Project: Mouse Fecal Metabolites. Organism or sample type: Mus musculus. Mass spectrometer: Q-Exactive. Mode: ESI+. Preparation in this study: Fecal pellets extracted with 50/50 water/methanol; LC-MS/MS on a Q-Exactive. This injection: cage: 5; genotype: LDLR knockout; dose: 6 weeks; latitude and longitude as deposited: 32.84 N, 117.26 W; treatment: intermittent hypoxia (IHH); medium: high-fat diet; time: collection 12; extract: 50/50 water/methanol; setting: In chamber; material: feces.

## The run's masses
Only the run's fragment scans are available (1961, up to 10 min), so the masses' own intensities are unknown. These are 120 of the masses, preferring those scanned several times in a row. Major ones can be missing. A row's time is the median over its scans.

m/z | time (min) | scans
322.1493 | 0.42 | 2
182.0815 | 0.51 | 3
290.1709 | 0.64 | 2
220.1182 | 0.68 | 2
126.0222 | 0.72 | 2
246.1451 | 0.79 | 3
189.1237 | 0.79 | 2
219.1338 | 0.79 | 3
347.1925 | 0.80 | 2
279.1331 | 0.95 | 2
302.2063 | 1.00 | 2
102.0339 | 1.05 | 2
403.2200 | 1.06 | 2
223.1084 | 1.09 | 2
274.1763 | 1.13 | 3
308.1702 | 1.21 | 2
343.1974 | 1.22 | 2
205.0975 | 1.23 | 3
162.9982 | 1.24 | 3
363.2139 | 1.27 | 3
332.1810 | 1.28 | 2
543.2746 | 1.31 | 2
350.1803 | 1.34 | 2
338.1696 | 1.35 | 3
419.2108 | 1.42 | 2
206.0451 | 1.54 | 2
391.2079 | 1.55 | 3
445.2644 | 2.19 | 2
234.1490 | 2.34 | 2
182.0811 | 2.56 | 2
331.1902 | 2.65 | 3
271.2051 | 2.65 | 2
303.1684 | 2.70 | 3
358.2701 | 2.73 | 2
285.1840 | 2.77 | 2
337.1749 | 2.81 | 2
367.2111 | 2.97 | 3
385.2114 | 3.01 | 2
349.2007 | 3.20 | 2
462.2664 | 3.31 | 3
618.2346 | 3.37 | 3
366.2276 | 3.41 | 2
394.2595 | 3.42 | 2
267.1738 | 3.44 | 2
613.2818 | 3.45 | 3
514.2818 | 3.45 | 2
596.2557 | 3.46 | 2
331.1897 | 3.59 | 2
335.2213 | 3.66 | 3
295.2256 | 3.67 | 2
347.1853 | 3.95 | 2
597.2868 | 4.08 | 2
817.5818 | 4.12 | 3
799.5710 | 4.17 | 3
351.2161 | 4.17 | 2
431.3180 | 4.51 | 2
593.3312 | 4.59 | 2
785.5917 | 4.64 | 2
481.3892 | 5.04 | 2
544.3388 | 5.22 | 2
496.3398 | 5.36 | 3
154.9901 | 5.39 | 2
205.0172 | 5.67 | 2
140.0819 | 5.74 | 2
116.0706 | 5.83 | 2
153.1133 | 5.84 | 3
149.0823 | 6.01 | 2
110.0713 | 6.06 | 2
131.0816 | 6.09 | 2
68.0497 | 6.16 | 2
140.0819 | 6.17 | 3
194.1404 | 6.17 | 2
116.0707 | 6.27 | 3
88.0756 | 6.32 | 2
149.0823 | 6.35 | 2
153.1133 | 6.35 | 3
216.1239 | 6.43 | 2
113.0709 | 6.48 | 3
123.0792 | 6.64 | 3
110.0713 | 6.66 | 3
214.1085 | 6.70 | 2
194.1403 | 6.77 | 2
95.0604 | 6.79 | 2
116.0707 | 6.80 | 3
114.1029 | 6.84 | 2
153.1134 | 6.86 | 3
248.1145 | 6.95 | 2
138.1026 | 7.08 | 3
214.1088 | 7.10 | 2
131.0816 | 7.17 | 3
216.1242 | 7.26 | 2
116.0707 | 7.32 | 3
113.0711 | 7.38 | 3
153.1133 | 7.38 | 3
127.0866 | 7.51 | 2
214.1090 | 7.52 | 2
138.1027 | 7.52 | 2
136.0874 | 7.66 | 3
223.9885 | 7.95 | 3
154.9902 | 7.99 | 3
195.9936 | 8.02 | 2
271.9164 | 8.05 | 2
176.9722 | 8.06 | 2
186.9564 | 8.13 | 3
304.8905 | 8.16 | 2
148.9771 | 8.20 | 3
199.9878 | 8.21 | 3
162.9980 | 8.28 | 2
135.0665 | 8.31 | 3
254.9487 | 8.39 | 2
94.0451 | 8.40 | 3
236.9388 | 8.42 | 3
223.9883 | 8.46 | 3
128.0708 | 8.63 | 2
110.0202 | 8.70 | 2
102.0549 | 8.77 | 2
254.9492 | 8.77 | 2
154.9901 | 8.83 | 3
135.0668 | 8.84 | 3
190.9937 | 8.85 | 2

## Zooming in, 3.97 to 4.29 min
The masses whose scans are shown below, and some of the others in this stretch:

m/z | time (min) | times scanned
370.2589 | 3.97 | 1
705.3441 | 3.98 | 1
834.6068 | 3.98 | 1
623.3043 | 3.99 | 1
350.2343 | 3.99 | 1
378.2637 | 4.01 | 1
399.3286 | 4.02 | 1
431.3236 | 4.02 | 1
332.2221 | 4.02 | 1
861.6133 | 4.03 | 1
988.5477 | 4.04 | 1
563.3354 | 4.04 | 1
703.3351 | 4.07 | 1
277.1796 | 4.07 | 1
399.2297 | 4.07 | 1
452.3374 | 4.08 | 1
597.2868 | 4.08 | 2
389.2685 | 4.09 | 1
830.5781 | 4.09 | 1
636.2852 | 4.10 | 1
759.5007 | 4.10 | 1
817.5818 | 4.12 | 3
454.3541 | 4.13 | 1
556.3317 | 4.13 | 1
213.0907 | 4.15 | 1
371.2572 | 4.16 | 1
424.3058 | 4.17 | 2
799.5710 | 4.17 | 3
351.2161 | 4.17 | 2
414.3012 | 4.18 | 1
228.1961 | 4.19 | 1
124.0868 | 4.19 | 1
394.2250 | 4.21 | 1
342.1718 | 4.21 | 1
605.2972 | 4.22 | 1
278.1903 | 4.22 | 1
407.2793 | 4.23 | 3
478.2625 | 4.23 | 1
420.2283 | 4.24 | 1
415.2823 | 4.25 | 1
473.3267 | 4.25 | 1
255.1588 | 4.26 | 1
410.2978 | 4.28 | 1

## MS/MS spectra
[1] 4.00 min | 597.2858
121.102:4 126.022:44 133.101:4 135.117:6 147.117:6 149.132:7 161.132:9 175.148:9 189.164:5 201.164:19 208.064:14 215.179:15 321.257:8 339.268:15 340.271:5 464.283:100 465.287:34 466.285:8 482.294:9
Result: Taurochenodeoxycholic acid 3-sulfate, CC(CCC(=O)NCCS(=O)(=O)O)C1CCC2C3C(O)CC4CC(OS(=O)(=O)O)CCC4(C)C3CCC12C or a close isomer (C26H45NO9S2, [M+NH4]+). Class: Steroids and steroid derivatives.
Peak assignments:
- 121.102 = C9H13+
- 126.022 = C2H8NO3S+
- 133.101 = C10H13+
- 135.117 = C10H15+
- 147.117 = C11H15+
- 149.132 = C11H17+
- 161.132 = C12H17+
- 175.148 = C13H19+
- 189.164 = C14H21+
- 201.164 = C15H21+
- 208.064 = C7H14NO4S+
- 215.179 = C16H23+
- 339.268 = C24H35O+
- 464.283 = C22H42NO9+
- 466.285 = C22H44NO7S+
- 482.294 = C23H48NO5S2+
Chance of each structure for C26H45NO9S2 [M+NH4]+:
- 0.38 Taurochenodeoxycholic acid 3-sulfate, CC(CCC(=O)NCCS(=O)(=O)O)C1CCC2C3C(O)CC4CC(OS(=O)(=O)O)CCC4(C)C3CCC12C
- 0.12 Taurochenodeoxycholic acid 7-sulfate, CC(CCC(=O)NCCS(=O)(=O)O)C1CCC2C3C(OS(=O)(=O)O)CC4CC(O)CCC4(C)C3CCC12C
- 0.09 taurodeoxycholic acid 3-sulfate, CC(CCC(=O)NCCS(=O)(=O)O)C1CCC2C3CCC4CC(OS(=O)(=O)O)CCC4(C)C3CC(O)C12C
- 0.41 other

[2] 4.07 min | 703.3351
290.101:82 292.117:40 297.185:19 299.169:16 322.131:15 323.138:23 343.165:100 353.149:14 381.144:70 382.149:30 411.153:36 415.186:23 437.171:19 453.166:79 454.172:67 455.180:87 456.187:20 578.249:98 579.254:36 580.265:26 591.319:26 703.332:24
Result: Ion C38H47N4O9+, likely [M+H]+ of C38H46N4O9; structure open.
Peak assignments:
- 290.101 = C15H16NO5+
- 292.117 = C15H18NO5+
- 297.185 = C20H25O2+
- 299.169 = C12H27O8+
- 323.138 = C19H19N2O3+
- 343.165 = C19H23N2O4+
- 353.149 = C20H21N2O4+
- 381.144 = C21H21N2O5+
- 415.186 = C22H27N2O6+
- 437.171 = C24H25N2O6+
- 453.166 = C24H25N2O7+
- 578.249 = C31H36N3O8+
- 580.265 = C31H38N3O8+
- 591.319 = C33H43N4O6+
- 703.332 = precursor

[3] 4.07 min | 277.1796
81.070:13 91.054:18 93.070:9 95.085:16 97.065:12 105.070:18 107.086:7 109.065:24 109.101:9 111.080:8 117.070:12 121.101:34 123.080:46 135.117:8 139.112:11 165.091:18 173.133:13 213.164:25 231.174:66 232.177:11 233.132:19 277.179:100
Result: Tentatively 13-Keto-8(14)-Podocarpen-18-oic acid, CC1(C(=O)O)CCCC2(C)C3CCC(=O)C=C3CCC12 (C17H24O3, [M+H]+).
Peak assignments:
- 81.070 = C6H9+
- 91.054 = C7H7+
- 93.070 = C7H9+
- 95.085 = C7H11+
- 97.065 = C6H9O+
- 105.070 = C8H9+
- 107.086 = C8H11+
- 109.065 = C7H9O+
- 109.101 = C8H13+
- 111.080 = C7H11O+
- 117.070 = C9H9+
- 121.101 = C9H13+
- 123.080 = C8H11O+
- 135.117 = C10H15+
- 139.112 = C9H15O+
- 165.091 = C10H13O2+
- 173.133 = C13H17+
- 213.164 = C16H21+
- 231.174 = C16H23O+
- 277.179 = precursor
Chance of each structure for C17H24O3 [M+H]+:
- 0.59 13-Keto-8(14)-Podocarpen-18-oic acid, CC1(C(=O)O)CCCC2(C)C3CCC(=O)C=C3CCC12
- 0.04 CC1(C(=O)O)CCC2C(CCC3=CC(=O)CCC32C)C1
- 0.03 CC(C)=C1CC(C)(C(=O)O)C23CCCC12CC(=O)CC3
- 0.34 other

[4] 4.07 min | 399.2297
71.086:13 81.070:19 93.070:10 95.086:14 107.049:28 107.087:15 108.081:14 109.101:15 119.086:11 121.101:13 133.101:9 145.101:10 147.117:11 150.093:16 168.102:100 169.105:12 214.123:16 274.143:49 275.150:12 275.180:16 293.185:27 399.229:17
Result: Ion formula probably C23H31N2O4+. This scan alone may not settle the call.
Peak assignments:
- 71.086 = C5H11+
- 81.070 = C6H9+
- 93.070 = C7H9+
- 95.086 = C7H11+
- 107.049 = C7H7O+
- 108.081 = C7H10N+
- 109.101 = C8H13+
- 119.086 = C9H11+
- 121.101 = C9H13+
- 133.101 = C10H13+
- 145.101 = C11H13+
- 147.117 = C11H15+
- 168.102 = C9H14NO2+
- 214.123 = C14H16NO+
- 274.143 = C16H20NO3+
- 275.150 = C16H21NO3+•
- 275.180 = C21H23+
- 293.185 = C16H25N2O3+
- 399.229 = precursor

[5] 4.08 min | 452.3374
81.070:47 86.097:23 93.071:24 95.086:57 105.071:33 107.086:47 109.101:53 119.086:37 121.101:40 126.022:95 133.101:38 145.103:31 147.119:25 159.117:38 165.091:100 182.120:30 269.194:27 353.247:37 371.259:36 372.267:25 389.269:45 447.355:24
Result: Ion formula probably C26H46NO5+.
Peak assignments:
- 81.070 = C6H9+
- 86.097 = C5H12N+
- 93.071 = C7H9+
- 95.086 = C7H11+
- 107.086 = C8H11+
- 109.101 = C8H13+
- 119.086 = C9H11+
- 121.101 = C9H13+
- 133.101 = C10H13+
- 159.117 = C12H15+
- 165.091 = C10H13O2+
- 353.247 = C24H33O2+
- 371.259 = C24H35O3+
- 372.267 = C24H36O3+•
- 389.269 = C24H37O4+

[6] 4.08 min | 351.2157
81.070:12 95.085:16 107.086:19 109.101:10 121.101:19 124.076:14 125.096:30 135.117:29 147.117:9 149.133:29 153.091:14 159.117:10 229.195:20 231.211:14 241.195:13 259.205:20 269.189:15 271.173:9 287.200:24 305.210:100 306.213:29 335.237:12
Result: The ion is C20H31O5+.
Peak assignments:
- 81.070 = C6H9+
- 95.085 = C7H11+
- 107.086 = C8H11+
- 109.101 = C8H13+
- 121.101 = C9H13+
- 125.096 = C8H13O+
- 135.117 = C10H15+
- 147.117 = C11H15+
- 149.133 = C11H17+
- 153.091 = C9H13O2+
- 159.117 = C12H15+
- 229.195 = C17H25+
- 231.211 = C17H27+
- 241.195 = C18H25+
- 259.205 = C18H27O+
- 269.189 = C19H25O+
- 287.200 = C19H27O2+
- 305.210 = C19H29O3+

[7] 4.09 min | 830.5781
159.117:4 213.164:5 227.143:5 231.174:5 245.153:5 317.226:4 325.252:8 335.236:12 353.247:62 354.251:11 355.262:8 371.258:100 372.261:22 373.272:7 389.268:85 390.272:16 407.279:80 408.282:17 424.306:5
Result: [2M+NH4]+ of C24H38O5; probably 3-Dehydrocholic acid, CC(CCC(=O)O)C1CCC2C3C(O)CC4CC(=O)CCC4(C)C3CC(O)C12C or a near isomer. Class: Steroids and steroid derivatives. Another ion of the same compound would help confirm this.
Peak assignments:
- 159.117 = C12H15+
- 213.164 = C16H21+
- 227.143 = C16H19O+
- 231.174 = C16H23O+
- 245.153 = C16H21O2+
- 317.226 = C24H29+
- 325.252 = C23H33O+
- 335.236 = C24H31O+
- 353.247 = C24H33O2+
- 355.262 = C24H35O2+
- 371.258 = C24H35O3+
- 373.272 = C24H37O3+
- 389.268 = C24H37O4+
- 407.279 = C24H39O5+
- 424.306 = C24H42NO5+

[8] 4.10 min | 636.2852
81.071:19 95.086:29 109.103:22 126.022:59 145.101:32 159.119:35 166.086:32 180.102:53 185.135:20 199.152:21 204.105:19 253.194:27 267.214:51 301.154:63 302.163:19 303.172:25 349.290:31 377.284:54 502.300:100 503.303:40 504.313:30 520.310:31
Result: Low-mass fragments fit 145.101 C11H13+, 95.086 C7H11+, 81.071 C6H9+.

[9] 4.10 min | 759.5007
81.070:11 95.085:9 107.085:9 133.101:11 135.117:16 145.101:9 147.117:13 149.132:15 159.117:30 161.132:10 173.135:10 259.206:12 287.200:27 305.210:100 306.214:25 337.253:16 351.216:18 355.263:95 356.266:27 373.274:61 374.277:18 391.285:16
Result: Low-mass fragments fit 161.132 C12H17+, 159.117 C12H15+, 149.132 C11H17+, 147.117 C11H15+, 145.101 C11H13+, 135.117 C10H15+, 133.101 C10H13+, 107.085 C8H11+, 95.085 C7H11+, 81.070 C6H9+.

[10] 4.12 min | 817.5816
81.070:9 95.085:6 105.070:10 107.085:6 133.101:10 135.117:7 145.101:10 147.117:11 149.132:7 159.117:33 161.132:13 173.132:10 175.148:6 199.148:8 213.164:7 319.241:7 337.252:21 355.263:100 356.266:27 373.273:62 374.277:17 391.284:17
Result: The ion is C48H81O10+. Class: Steroids and steroid derivatives.
Peak assignments:
- 81.070 = C6H9+
- 95.085 = C7H11+
- 105.070 = C8H9+
- 107.085 = C8H11+
- 133.101 = C10H13+
- 135.117 = C10H15+
- 145.101 = C11H13+
- 147.117 = C11H15+
- 149.132 = C11H17+
- 159.117 = C12H15+
- 161.132 = C12H17+
- 173.132 = C13H17+
- 175.148 = C13H19+
- 199.148 = C15H19+
- 213.164 = C16H21+
- 319.241 = C24H31+
- 337.252 = C24H33O+
- 355.263 = C24H35O2+
- 373.273 = C24H37O3+
- 391.284 = C24H39O4+

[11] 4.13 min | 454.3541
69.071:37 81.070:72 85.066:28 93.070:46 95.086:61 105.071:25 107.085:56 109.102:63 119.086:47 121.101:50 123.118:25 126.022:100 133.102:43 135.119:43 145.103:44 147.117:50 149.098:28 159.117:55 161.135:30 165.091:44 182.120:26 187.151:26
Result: Ion C26H48NO5+, likely [M+NH4]+ of C26H44O5; structure open.
Peak assignments:
- 69.071 = C5H9+
- 81.070 = C6H9+
- 85.066 = C5H9O+
- 93.070 = C7H9+
- 95.086 = C7H11+
- 107.085 = C8H11+
- 119.086 = C9H11+
- 121.101 = C9H13+
- 133.102 = C10H13+
- 147.117 = C11H15+
- 159.117 = C12H15+
- 165.091 = C10H13O2+

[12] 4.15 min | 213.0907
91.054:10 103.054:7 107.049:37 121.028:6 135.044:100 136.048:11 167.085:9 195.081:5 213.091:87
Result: The ion is C14H13O2+. Class: Stilbenes.
Peak assignments:
- 91.054 = C7H7+
- 103.054 = C8H7+
- 107.049 = C7H7O+
- 121.028 = C7H5O2+
- 135.044 = C8H7O2+
- 167.085 = C13H11+
- 195.081 = C14H11O+
- 213.091 = precursor

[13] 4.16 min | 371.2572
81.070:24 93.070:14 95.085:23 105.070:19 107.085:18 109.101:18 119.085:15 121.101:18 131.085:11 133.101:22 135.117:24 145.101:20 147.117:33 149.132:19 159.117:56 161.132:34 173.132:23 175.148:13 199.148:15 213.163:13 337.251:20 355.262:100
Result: Elutes with scan 7, and the two masses fit one molecule, C24H38O5, as [2M+NH4]+ there and [M+H-2H2O]+ here. So this ion is probably C24H35O3+.
Peak assignments:
- 81.070 = C6H9+
- 93.070 = C7H9+
- 95.085 = C7H11+
- 105.070 = C8H9+
- 107.085 = C8H11+
- 109.101 = C8H13+
- 119.085 = C9H11+
- 121.101 = C9H13+
- 131.085 = C10H11+
- 133.101 = C10H13+
- 135.117 = C10H15+
- 145.101 = C11H13+
- 147.117 = C11H15+
- 149.132 = C11H17+
- 159.117 = C12H15+
- 161.132 = C12H17+
- 173.132 = C13H17+
- 175.148 = C13H19+
- 199.148 = C15H19+
- 213.163 = C16H21+
Chance of each structure for C24H38O5 [M+H-2H2O]+:
- 0.10 CC(CCC(=O)O)C1CCC2C3C(O)C(=O)C4CC(O)CCC4(C)C3CCC12C
- 0.90 other

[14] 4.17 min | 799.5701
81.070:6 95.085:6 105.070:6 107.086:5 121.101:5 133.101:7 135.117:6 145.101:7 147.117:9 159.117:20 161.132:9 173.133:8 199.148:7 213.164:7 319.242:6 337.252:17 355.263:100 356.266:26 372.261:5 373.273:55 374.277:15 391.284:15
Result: Ion formula probably C48H79O9+. Another ion of the same compound would help confirm this.
Peak assignments:
- 81.070 = C6H9+
- 95.085 = C7H11+
- 105.070 = C8H9+
- 107.086 = C8H11+
- 121.101 = C9H13+
- 133.101 = C10H13+
- 135.117 = C10H15+
- 145.101 = C11H13+
- 147.117 = C11H15+
- 159.117 = C12H15+
- 161.132 = C12H17+
- 173.133 = C13H17+
- 199.148 = C15H19+
- 213.164 = C16H21+
- 319.242 = C24H31+
- 337.252 = C24H33O+
- 355.263 = C24H35O2+
- 373.273 = C24H37O3+
- 391.284 = C24H39O4+

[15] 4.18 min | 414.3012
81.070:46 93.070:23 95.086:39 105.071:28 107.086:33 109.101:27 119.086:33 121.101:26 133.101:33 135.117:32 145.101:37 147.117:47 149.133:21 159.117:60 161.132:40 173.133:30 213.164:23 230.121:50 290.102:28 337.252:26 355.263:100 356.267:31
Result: [M+H-2H2O]+ of C26H43NO5; a weak lead is Glycoursodeoxycholic acid, CC(CCC(=O)NCC(=O)O)C1CCC2C3C(O)CC4CC(O)CCC4(C)C3CCC12C or something close to it. Class: Steroids and steroid derivatives.
Peak assignments:
- 81.070 = C6H9+
- 93.070 = C7H9+
- 95.086 = C7H11+
- 105.071 = C8H9+
- 107.086 = C8H11+
- 109.101 = C8H13+
- 119.086 = C9H11+
- 121.101 = C9H13+
- 133.101 = C10H13+
- 135.117 = C10H15+
- 145.101 = C11H13+
- 147.117 = C11H15+
- 149.133 = C11H17+
- 159.117 = C12H15+
- 161.132 = C12H17+
- 173.133 = C13H17+
- 213.164 = C16H21+
- 337.252 = C24H33O+
- 355.263 = C24H35O2+
Chance of each structure:
- 0.20 Glycoursodeoxycholic acid, CC(CCC(=O)NCC(=O)O)C1CCC2C3C(O)CC4CC(O)CCC4(C)C3CCC12C as [M+H-2H2O]+
- 0.08 Glycohyodeoxycholic acid, CC(CCC(=O)NCC(=O)O)C1CCC2C3CC(O)C4CC(O)CCC4(C)C3CCC12C as [M+H-2H2O]+
- 0.07 CC(CCC(=O)O)C1CCC2C3C(O)CC4CC(OC(=O)CN)CCC4(C)C3CCC12C as [M+H-2H2O]+
- 0.04 CC(CCC(=O)NCC(=O)O)C1CCC2C3CC=C4CC(O)CCC4(C)C3CCC12C as [M+H-H2O]+
- 0.61 other

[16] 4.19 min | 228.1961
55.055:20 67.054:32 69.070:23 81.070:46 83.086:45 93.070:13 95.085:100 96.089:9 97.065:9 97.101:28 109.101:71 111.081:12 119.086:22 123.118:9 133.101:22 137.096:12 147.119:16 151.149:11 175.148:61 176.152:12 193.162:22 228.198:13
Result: The ion is C13H26NO2+. Class: Fatty Acyls.
Peak assignments:
- 55.055 = C4H7+
- 67.054 = C5H7+
- 69.070 = C5H9+
- 81.070 = C6H9+
- 83.086 = C6H11+
- 93.070 = C7H9+
- 95.085 = C7H11+
- 97.065 = C6H9O+
- 97.101 = C7H13+
- 109.101 = C8H13+
- 111.081 = C7H11O+
- 119.086 = C9H11+
- 133.101 = C10H13+
- 151.149 = C11H19+
- 175.148 = C13H19+
- 228.198 = precursor

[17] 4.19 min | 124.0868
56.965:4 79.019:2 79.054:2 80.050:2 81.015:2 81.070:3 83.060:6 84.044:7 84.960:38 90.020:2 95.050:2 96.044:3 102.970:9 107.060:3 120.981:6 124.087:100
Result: Ion formula probably C6H10N3+.

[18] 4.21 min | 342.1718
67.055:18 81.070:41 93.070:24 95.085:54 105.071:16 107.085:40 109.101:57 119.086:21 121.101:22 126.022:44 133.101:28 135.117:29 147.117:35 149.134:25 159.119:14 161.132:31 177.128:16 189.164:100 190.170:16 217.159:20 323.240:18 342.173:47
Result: Ion formula probably C17H28NO4S+.
Peak assignments:
- 67.055 = C5H7+
- 81.070 = C6H9+
- 93.070 = C7H9+
- 95.085 = C7H11+
- 107.085 = C8H11+
- 109.101 = C8H13+
- 119.086 = C9H11+
- 121.101 = C9H13+
- 126.022 = C2H8NO3S+
- 133.101 = C10H13+
- 135.117 = C10H15+
- 147.117 = C11H15+
- 161.132 = C12H17+
- 177.128 = C12H17O+
- 189.164 = C14H21+
- 217.159 = C15H21O+
- 342.173 = precursor

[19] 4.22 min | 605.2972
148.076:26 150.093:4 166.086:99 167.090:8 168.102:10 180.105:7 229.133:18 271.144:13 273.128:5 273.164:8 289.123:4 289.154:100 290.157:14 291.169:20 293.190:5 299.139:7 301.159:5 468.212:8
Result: Ion C33H41N4O7+, likely [M+H]+ of C33H40N4O7; structure open. Class: Tetrapyrroles and derivatives.
Peak assignments:
- 148.076 = C9H10NO+
- 166.086 = C9H12NO2+
- 168.102 = C9H14NO2+
- 229.133 = C14H17N2O+
- 271.144 = C16H19N2O2+
- 273.128 = C20H17O+
- 273.164 = C21H21+
- 289.123 = C20H17O2+
- 289.154 = C16H21N2O3+
- 291.169 = C16H23N2O3+
- 293.190 = C21H25O+
- 299.139 = C17H19N2O3+
- 301.159 = C22H21O+
- 468.212 = C25H30N3O6+

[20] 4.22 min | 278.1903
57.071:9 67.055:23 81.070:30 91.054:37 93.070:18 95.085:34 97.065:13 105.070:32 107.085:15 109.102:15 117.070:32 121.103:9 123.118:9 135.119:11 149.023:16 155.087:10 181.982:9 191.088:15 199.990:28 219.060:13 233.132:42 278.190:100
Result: The ion is C20H24N+. Class: Dibenzocycloheptenes.
Peak assignments:
- 57.071 = C4H9+
- 67.055 = C5H7+
- 81.070 = C6H9+
- 91.054 = C7H7+
- 93.070 = C7H9+
- 95.085 = C7H11+
- 105.070 = C8H9+
- 107.085 = C8H11+
- 117.070 = C9H9+
- 233.132 = C18H17+
- 278.190 = precursor

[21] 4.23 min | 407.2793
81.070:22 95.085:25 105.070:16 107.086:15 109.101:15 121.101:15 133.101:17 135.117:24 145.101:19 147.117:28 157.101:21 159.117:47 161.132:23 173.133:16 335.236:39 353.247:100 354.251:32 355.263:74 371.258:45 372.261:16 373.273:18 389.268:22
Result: C24H38O5, [M+H]+: CC(CCC(=O)O)C1CCC2C3C(=O)C(O)C4CC(O)CCC4(C)C3CCC12C or an isomer (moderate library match).
Peak assignments:
- 81.070 = C6H9+
- 95.085 = C7H11+
- 105.070 = C8H9+
- 107.086 = C8H11+
- 109.101 = C8H13+
- 121.101 = C9H13+
- 133.101 = C10H13+
- 135.117 = C10H15+
- 145.101 = C11H13+
- 147.117 = C11H15+
- 157.101 = C12H13+
- 159.117 = C12H15+
- 161.132 = C12H17+
- 173.133 = C13H17+
- 335.236 = C24H31O+
- 353.247 = C24H33O2+
- 371.258 = C24H35O3+
- 389.268 = C24H37O4+

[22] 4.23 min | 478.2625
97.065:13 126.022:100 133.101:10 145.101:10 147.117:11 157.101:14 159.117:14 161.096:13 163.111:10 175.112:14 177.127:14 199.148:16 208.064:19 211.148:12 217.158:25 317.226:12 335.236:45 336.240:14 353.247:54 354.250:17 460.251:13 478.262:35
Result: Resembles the [M+H-2H2O]+ spectrum of taurohyocholic acid (CC(CCC(=O)NCCS(=O)(=O)O)C1CCC2C3C(O)C(O)C4CC(O)CCC4(C)C3CCC12C, m/z 480.2778); the precursor differs by -H2. That gives C26H40NO5S+. The formula is firmer than the structure.
Peak assignments:
- 126.022 = C2H8NO3S+
- 133.101 = C10H13+
- 145.101 = C11H13+
- 147.117 = C11H15+
- 157.101 = C12H13+
- 159.117 = C12H15+
- 161.096 = C11H13O+
- 163.111 = C11H15O+
- 175.112 = C12H15O+
- 177.127 = C12H17O+
- 199.148 = C15H19+
- 208.064 = C7H14NO4S+
- 211.148 = C16H19+
- 317.226 = C24H29+
- 335.236 = C24H31O+
- 353.247 = C24H33O2+
- 460.251 = C26H38NO4S+
- 478.262 = precursor

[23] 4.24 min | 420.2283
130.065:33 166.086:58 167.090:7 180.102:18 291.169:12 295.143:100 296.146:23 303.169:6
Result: Ion formula probably C25H30N3O3+.
Peak assignments:
- 130.065 = C9H8N+
- 166.086 = C9H12NO2+
- 180.102 = C10H14NO2+
- 291.169 = C16H23N2O3+
- 295.143 = C18H19N2O2+
- 303.169 = C17H23N2O3+

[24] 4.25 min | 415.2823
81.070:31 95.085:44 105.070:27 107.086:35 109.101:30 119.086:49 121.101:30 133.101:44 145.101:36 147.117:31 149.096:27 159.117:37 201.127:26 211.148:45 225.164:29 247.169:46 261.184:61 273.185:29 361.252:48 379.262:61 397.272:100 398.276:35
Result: Level 3: related to the [M+H-2H2O]+ ion of 3-Dehydrocholic acid, CC(CCC(=O)O)C1CCC2C3C(O)CC4CC(=O)CCC4(C)C3CC(O)C12C, with +C2H4O (+44.0262 Da). Ion formula C26H39O4+. The scaffold is a hypothesis.
Peak assignments:
- 95.085 = C7H11+
- 105.070 = C8H9+
- 107.086 = C8H11+
- 109.101 = C8H13+
- 119.086 = C9H11+
- 121.101 = C9H13+
- 133.101 = C10H13+
- 145.101 = C11H13+
- 147.117 = C11H15+
- 149.096 = C10H13O+
- 159.117 = C12H15+
- 201.127 = C14H17O+
- 211.148 = C16H19+
- 225.164 = C17H21+
- 247.169 = C16H23O2+
- 261.184 = C17H25O2+
- 273.185 = C18H25O2+
- 379.262 = C26H35O2+
- 397.272 = C26H37O3+

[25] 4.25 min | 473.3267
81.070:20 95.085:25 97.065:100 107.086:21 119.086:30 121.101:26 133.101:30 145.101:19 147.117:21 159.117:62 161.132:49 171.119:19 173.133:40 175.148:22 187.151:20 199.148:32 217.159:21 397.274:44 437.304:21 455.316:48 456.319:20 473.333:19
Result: The ion is C29H45O5+.
Peak assignments:
- 81.070 = C6H9+
- 95.085 = C7H11+
- 97.065 = C6H9O+
- 107.086 = C8H11+
- 119.086 = C9H11+
- 121.101 = C9H13+
- 133.101 = C10H13+
- 145.101 = C11H13+
- 147.117 = C11H15+
- 159.117 = C12H15+
- 161.132 = C12H17+
- 173.133 = C13H17+
- 175.148 = C13H19+
- 199.148 = C15H19+
- 217.159 = C15H21O+
- 397.274 = C26H37O3+
- 437.304 = C29H41O3+
- 455.316 = C29H43O4+

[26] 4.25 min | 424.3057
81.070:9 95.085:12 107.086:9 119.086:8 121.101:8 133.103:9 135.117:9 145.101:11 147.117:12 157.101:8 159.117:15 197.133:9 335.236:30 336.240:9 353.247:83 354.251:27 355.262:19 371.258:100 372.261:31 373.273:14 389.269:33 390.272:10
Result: Elutes with scan 7, and the two masses fit one molecule, C24H38O5, as [2M+NH4]+ there and [M+NH4]+ here. Without that clue: [M+NH4]+ of C24H38O5; probably CC(CCC(=O)O)C1CCC2C3C(=O)C(O)C4CC(O)CCC4(C)C3CCC12C or a near isomer. Class: Steroids and steroid derivatives.
Peak assignments:
- 81.070 = C6H9+
- 95.085 = C7H11+
- 107.086 = C8H11+
- 119.086 = C9H11+
- 121.101 = C9H13+
- 135.117 = C10H15+
- 145.101 = C11H13+
- 147.117 = C11H15+
- 157.101 = C12H13+
- 159.117 = C12H15+
- 197.133 = C15H17+
- 335.236 = C24H31O+
- 353.247 = C24H33O2+
- 371.258 = C24H35O3+
- 389.269 = C24H37O4+
Chance of each structure for C24H38O5 [M+NH4]+:
- 0.14 CC(CCC(=O)O)C1CCC2C3C(=O)C(O)C4CC(O)CCC4(C)C3CCC12C
- 0.86 other

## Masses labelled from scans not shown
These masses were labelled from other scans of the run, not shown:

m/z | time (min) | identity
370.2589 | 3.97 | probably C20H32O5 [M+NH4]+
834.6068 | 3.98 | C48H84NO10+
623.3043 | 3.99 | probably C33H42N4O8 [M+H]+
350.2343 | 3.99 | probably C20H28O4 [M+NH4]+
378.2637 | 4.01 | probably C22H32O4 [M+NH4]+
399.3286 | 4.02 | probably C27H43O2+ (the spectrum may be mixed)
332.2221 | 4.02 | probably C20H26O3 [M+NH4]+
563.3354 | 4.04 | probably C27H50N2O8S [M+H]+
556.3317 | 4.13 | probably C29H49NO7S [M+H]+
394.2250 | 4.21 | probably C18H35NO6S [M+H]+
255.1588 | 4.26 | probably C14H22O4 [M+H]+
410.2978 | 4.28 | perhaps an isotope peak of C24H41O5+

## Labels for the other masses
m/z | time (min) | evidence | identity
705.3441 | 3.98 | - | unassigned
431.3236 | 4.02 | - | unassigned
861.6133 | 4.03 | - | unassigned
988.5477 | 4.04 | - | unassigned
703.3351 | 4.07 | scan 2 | probably C38H46N4O9 [M+H]+
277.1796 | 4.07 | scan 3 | tentatively 13-Keto-8(14)-Podocarpen-18-oic acid, C17H24O3 [M+H]+
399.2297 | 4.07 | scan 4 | tentatively C23H31N2O4+
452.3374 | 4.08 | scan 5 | tentatively C26H46NO5+
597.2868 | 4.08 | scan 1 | Taurochenodeoxycholic acid 3-sulfate or an isomer, C26H45NO9S2 [M+NH4]+
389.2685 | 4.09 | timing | probably [M+H-H2O]+ of the molecule that gives 424.3058 (C24H38O5)
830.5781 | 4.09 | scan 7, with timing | likely 3-Dehydrocholic acid or an isomer, C24H38O5 [2M+NH4]+, though it may just be [2M+NH4]+ of the molecule that gives 424.3058 (C24H38O5)
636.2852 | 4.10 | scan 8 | unassigned
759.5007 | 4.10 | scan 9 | unassigned
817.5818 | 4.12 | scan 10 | C48H81O10+
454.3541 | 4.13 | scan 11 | probably C26H44O5 [M+NH4]+
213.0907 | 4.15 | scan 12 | C14H13O2+
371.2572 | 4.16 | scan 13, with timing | probably [M+H-2H2O]+ of the molecule that gives 424.3058 (C24H38O5)
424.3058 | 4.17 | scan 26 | likely CC(CCC(=O)O)C1CCC2C3C(=O)C(O)C4CC(O)CCC4(C)C3CCC12C or an isomer, C24H38O5 [M+NH4]+
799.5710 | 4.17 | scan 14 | tentatively C48H79O9+
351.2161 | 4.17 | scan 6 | C20H31O5+
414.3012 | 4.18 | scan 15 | tentatively Glycoursodeoxycholic acid or an isomer, C26H43NO5 [M+H-2H2O]+
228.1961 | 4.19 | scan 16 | C13H26NO2+
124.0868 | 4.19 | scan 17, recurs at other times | tentatively C6H10N3+ (perhaps background, or a peak's tail)
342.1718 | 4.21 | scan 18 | tentatively C17H28NO4S+
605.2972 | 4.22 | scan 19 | probably C33H40N4O7 [M+H]+
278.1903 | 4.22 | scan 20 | C20H24N+
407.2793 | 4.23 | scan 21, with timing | probably [M+H]+ of the molecule that gives 424.3058 (C24H38O5)
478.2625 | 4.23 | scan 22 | C26H40NO5S+
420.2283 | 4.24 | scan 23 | tentatively C25H30N3O3+
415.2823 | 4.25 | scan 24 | C26H39O4+
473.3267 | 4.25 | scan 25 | C29H45O5+

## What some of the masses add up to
- At 4.17 min, 4 masses probably come from one molecule, likely CC(CCC(=O)O)C1CCC2C3C(=O)C(O)C4CC(O)CCC4(C)C3CCC12C or an isomer (C24H38O5): 424.3058 [M+NH4]+, 407.2793 [M+H]+, 389.2685 [M+H-H2O]+ and 371.2572 [M+H-2H2O]+.